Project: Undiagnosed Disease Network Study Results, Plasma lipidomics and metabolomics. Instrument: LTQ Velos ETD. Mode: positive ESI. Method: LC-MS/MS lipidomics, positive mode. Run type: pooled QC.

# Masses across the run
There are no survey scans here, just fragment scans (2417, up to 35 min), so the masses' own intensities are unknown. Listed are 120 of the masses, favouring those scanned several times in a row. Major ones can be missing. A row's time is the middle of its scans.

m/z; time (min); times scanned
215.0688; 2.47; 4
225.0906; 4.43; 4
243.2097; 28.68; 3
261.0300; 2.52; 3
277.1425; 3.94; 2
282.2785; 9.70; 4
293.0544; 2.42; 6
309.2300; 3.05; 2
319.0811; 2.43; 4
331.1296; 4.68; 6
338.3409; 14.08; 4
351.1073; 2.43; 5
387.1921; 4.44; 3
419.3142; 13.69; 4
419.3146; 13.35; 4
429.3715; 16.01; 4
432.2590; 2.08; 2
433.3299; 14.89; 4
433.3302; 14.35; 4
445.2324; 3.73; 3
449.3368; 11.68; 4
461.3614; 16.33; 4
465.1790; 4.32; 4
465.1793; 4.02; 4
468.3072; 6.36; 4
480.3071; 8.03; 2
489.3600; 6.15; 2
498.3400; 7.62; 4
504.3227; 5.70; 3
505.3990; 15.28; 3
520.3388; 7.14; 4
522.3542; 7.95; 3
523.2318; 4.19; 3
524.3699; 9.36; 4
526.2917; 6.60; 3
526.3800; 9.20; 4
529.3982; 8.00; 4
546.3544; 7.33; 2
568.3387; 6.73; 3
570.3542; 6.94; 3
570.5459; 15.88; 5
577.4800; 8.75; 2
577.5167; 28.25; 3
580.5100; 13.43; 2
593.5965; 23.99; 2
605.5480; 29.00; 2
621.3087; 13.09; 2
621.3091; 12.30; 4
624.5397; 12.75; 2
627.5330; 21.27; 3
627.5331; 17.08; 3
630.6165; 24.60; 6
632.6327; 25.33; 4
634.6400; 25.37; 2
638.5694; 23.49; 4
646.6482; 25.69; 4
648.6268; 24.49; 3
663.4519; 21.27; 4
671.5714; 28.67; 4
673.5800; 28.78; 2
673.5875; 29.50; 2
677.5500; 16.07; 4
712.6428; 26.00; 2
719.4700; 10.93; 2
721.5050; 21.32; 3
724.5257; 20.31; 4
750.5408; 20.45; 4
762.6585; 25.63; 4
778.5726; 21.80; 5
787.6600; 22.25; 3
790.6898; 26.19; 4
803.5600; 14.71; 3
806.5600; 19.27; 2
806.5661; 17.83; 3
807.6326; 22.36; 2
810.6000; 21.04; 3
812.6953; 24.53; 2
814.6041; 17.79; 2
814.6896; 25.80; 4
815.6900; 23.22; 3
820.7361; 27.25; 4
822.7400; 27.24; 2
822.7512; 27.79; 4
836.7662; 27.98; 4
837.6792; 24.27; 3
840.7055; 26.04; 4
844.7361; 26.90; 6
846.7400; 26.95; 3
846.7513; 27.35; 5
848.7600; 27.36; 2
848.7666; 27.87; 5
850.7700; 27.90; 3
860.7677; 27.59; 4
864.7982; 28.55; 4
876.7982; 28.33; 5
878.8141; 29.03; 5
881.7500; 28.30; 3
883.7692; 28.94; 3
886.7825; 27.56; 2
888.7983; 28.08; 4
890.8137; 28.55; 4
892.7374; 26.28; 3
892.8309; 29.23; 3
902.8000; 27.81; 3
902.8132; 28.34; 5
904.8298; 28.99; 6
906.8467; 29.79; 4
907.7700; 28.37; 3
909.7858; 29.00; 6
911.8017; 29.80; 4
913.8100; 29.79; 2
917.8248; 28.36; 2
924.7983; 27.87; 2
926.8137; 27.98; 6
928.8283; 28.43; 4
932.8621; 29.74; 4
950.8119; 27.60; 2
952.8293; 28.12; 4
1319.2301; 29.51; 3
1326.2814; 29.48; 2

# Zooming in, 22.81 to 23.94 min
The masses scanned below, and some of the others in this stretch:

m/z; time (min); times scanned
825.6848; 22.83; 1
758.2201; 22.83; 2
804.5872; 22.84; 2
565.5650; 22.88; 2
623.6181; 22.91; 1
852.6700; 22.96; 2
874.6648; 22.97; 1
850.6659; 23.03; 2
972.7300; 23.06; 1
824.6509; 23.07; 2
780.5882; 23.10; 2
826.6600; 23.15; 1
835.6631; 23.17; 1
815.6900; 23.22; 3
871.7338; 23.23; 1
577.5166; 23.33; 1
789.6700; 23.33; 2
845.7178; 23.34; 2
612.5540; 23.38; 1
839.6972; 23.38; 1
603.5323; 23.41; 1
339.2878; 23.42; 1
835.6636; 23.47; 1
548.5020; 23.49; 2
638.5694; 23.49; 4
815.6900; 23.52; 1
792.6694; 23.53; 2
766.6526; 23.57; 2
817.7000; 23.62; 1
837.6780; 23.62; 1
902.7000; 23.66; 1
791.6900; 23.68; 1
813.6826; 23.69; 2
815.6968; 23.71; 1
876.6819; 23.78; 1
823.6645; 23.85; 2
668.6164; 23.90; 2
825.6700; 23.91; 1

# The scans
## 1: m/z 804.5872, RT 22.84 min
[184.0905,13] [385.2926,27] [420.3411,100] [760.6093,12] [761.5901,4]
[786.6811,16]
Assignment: The ion is C47H83NO7P+. This scan alone may not settle the call.

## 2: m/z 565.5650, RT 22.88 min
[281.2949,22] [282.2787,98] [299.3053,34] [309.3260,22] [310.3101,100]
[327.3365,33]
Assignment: Likely N-[2-(hexadecanoylamino)ethyl]octadecanamide, CCCCCCCCCCCCCCCCCC(=O)NCCNC(=O)CCCCCCCCCCCCCCC or a close isomer (C36H72N2O2, [M+H]+).
Peak assignments:
327.3365 C20H43N2O+
310.3101 C20H40NO+
309.3260 C20H41N2+
299.3053 C18H39N2O+
282.2787 C18H36NO+
281.2949 C18H37N2+

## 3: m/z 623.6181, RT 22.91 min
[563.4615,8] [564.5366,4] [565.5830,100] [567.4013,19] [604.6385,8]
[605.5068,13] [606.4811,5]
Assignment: Likely inorganic or metal-containing ion. This scan alone may not settle the call.

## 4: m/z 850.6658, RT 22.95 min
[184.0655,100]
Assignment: Best ion formula, uncertain: C50H93NO7P+. This scan alone may not settle the call.

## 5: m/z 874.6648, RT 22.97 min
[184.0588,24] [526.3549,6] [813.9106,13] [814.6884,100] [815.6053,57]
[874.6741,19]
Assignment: Best ion formula, uncertain: C52H93NO7P+. This scan alone may not settle the call.

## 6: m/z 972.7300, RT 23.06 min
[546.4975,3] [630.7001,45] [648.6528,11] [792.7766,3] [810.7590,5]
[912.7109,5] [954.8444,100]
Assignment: Best ion formula, uncertain: C54H102NO13+. This scan alone may not settle the call. Much of the strong signal is not assigned to this ion.

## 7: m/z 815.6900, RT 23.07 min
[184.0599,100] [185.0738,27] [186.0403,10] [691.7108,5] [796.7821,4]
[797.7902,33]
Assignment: Best ion formula, uncertain: C47H94N2O6P+. What was isolated is the M+2 isotope of that ion.

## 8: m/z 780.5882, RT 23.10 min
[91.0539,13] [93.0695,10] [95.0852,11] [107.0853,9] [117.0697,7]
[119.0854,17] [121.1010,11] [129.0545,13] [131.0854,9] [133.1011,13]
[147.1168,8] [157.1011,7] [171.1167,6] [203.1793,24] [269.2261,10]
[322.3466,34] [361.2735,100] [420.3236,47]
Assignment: The ion is C45H83NO7P+. Class: Glycerophospholipids.
Peak assignments:
361.2735 C23H37O3+
322.3466 C22H44N+
269.2261 C20H29+
203.1793 C15H23+
171.1167 C13H15+
157.1011 C12H13+
147.1168 C11H15+
133.1011 C10H13+
131.0854 C10H11+
129.0545 C6H9O3+
121.1010 C9H13+
119.0854 C9H11+
117.0697 C9H9+
107.0853 C8H11+
95.0852 C7H11+
93.0695 C7H9+
91.0539 C7H7+

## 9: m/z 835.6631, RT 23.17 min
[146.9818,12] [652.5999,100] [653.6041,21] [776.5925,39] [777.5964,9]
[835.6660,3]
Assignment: [M+Na]+ of SM 42:2;O2, C47H93N2O6P.
Peak assignments:
835.6660 C47H93N2NaO6P+ precursor
776.5925 C44H84NNaO6P+ loss of C3H9N
146.9818 C2H5NaO4P+

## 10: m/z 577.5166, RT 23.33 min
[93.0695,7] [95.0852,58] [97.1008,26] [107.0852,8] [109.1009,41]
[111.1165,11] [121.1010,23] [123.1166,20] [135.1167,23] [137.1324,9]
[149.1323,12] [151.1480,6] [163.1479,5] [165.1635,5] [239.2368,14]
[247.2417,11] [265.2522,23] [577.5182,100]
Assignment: The ion is C37H69O4+.
Peak assignments:
577.5182 C37H69O4+ precursor
265.2522 C18H33O+
247.2417 C18H31+
239.2368 C16H31O+
165.1635 C12H21+
163.1479 C12H19+
151.1480 C11H19+
149.1323 C11H17+
137.1324 C10H17+
135.1167 C10H15+
123.1166 C9H15+
121.1010 C9H13+
111.1165 C8H15+
109.1009 C8H13+
107.0852 C8H11+
97.1008 C7H13+
95.0852 C7H11+
93.0695 C7H9+

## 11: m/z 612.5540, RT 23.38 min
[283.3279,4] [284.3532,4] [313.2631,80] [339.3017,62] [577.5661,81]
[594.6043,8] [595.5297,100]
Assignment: The ion is C37H74NO5+. This scan alone may not settle the call.

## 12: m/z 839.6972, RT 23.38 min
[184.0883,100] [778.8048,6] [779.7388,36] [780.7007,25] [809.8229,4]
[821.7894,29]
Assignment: Tentatively the lipid SM 44:3;O2 (C49H95N2O6P, [M+H]+). This scan alone may not settle the call.
Peak assignments:
780.7007 C48H95NO4P+ loss of CHNO2

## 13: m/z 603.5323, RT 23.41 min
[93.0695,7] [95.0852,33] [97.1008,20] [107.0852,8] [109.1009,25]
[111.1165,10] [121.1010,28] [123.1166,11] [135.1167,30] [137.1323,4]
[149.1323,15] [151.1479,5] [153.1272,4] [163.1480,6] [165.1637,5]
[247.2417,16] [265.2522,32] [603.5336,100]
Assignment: The ion is C39H71O4+.
Peak assignments:
603.5336 C39H71O4+ precursor
265.2522 C18H33O+
247.2417 C18H31+
165.1637 C12H21+
163.1480 C12H19+
153.1272 C10H17O+
151.1479 C11H19+
149.1323 C11H17+
137.1323 C10H17+
135.1167 C10H15+
123.1166 C9H15+
121.1010 C9H13+
111.1165 C8H15+
109.1009 C8H13+
107.0852 C8H11+
97.1008 C7H13+
95.0852 C7H11+
93.0695 C7H9+

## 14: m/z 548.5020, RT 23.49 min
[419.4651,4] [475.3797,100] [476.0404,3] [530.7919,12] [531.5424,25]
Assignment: The ion is C35H66NO3+. This scan alone may not settle the call. Much of the strong signal is not assigned to this ion.

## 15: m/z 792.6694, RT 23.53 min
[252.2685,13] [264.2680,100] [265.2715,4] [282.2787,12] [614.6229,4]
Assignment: Probably HexCer 42:2;O2, C48H91NO8, as [M+H-H2O]+.
Peak assignments:
614.6229 C42H80NO+
282.2787 C18H36NO+
264.2680 C18H34N+
252.2685 C17H34N+

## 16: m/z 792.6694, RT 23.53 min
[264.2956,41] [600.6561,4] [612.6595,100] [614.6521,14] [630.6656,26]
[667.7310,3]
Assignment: The ion is C48H90NO7+. This scan alone may not settle the call.

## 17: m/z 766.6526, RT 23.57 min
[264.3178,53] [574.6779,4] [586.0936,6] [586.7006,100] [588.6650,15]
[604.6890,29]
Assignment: The ion is C46H88NO7+. This scan alone may not settle the call. Much of the strong signal is not assigned to this ion.

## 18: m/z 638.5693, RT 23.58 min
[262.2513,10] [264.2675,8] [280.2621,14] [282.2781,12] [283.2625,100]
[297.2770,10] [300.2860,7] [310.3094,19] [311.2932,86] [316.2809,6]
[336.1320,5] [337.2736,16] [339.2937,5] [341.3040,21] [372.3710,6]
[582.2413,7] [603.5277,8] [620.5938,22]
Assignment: Best ion formula, uncertain: C39H76NO5+.
Peak assignments:
341.3040 C21H41O3+
337.2736 C21H37O3+
311.2932 C20H39O2+
310.3094 C20H40NO+
297.2770 C19H37O2+
283.2625 C18H35O2+
282.2781 C18H36NO+
280.2621 C18H34NO+
264.2675 C18H34N+

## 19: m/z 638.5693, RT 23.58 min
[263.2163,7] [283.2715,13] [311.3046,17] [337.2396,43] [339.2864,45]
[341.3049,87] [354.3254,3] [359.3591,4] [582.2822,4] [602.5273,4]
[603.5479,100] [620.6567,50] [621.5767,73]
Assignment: Best ion formula, uncertain: C39H76NO5+. This scan alone may not settle the call.

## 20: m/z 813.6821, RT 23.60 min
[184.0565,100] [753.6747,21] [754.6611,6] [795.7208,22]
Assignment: Best ion formula, uncertain: C47H94N2O6P+. This scan alone may not settle the call. Much of the strong signal is not assigned to this ion.

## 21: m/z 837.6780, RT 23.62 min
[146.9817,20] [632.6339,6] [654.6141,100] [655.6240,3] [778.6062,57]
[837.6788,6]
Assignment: Probably SM 42:1;O2, C47H95N2O6P, as [M+Na]+.
Peak assignments:
837.6788 C47H95N2NaO6P+ precursor
778.6062 C44H86NNaO6P+ loss of C3H9N
654.6141 C42H81NNaO2+
632.6339 C42H82NO2+
146.9817 C2H5NaO4P+

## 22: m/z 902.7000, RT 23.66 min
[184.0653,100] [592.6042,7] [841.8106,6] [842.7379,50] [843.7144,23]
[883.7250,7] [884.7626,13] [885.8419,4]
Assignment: Best ion formula, uncertain: C54H97NO7P+. This scan alone may not settle the call.

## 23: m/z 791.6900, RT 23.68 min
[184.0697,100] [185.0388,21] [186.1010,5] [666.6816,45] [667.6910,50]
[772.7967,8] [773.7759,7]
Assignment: Best ion formula, uncertain: C45H94N2O6P+. What was isolated is the M+2 isotope of that ion.

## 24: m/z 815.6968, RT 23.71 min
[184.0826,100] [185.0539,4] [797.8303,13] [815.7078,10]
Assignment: Best ion formula, uncertain: C47H96N2O6P+. This scan alone may not settle the call.

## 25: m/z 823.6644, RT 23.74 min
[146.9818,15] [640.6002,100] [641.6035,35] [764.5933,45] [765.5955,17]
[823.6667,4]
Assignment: Ion C46H93N2NaO6P+, likely [M+Na]+ of C46H93N2O6P; structure open.
Peak assignments:
823.6667 C46H93N2NaO6P+ precursor
764.5933 C43H84NNaO6P+ loss of C3H9N
146.9818 C2H5NaO4P+

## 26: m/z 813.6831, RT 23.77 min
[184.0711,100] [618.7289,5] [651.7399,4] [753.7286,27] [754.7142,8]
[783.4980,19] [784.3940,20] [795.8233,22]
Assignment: Best ion formula, uncertain: C47H94N2O6P+. Much of the strong signal is not assigned to this ion.

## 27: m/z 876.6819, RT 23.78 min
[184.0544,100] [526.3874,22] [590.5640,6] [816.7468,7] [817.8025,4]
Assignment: Best ion formula, uncertain: C52H95NO7P+. This scan alone may not settle the call.

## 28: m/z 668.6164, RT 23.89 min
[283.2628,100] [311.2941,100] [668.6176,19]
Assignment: Best ion formula, uncertain: C41H82NO5+.
Peak assignments:
668.6176 C41H82NO5+ precursor
311.2941 C20H39O2+
283.2628 C18H35O2+

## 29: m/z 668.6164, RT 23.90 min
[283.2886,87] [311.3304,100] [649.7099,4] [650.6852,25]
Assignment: The ion is C41H82NO5+. This scan alone may not settle the call.

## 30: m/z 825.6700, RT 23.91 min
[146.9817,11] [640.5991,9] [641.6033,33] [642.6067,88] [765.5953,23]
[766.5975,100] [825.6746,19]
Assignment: Probably SM 41:1;O2, C46H93N2O6P, as [M+Na]+. What was isolated is the M+2 isotope of that ion.

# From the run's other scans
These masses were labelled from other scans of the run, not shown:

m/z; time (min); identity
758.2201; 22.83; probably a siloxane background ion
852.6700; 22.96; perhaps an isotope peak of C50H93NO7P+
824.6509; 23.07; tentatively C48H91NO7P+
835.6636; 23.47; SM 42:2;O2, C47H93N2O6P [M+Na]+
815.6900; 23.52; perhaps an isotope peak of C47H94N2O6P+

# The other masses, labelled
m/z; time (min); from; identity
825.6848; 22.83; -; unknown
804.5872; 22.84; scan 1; probably C47H83NO7P+
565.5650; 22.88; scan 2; likely N-[2-(hexadecanoylamino)ethyl]octadecanamide or an isomer, C36H72N2O2 [M+H]+, usually a lab contaminant
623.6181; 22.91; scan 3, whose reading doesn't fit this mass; unknown
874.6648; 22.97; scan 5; tentatively C52H93NO7P+
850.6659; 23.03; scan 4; tentatively C50H93NO7P+
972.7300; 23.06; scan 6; tentatively C54H102NO13+ (the spectrum may be mixed)
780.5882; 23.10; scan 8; C45H83NO7P+
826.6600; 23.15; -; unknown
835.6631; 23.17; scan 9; SM 42:2;O2, C47H93N2O6P [M+Na]+
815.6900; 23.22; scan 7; perhaps an isotope peak of C47H94N2O6P+
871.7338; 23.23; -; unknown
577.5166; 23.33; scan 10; C37H69O4+
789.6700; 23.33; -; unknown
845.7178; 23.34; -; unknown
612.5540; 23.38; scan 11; probably C37H74NO5+
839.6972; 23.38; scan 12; tentatively SM 44:3;O2, C49H95N2O6P [M+H]+
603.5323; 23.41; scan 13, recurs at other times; C39H71O4+ (perhaps background, or a peak's tail)
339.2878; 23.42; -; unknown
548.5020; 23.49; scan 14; probably C35H66NO3+ (the spectrum may be mixed)
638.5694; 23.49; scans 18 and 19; tentatively C39H76NO5+
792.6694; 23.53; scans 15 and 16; likely HexCer 42:2;O2, C48H91NO8 [M+H-H2O]+
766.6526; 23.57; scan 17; probably C46H88NO7+ (the spectrum may be mixed)
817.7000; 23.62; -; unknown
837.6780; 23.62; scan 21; likely SM 42:1;O2, C47H95N2O6P [M+Na]+
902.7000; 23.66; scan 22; tentatively C54H97NO7P+
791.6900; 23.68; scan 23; perhaps an isotope peak of C45H94N2O6P+
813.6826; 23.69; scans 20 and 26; tentatively C47H94N2O6P+ (the spectrum may be mixed)
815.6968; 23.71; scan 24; tentatively C47H96N2O6P+
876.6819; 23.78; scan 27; tentatively C52H95NO7P+
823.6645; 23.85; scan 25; probably C46H93N2O6P [M+Na]+
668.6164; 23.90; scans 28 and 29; tentatively C41H82NO5+
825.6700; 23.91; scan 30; perhaps an isotope peak of C46H93N2NaO6P+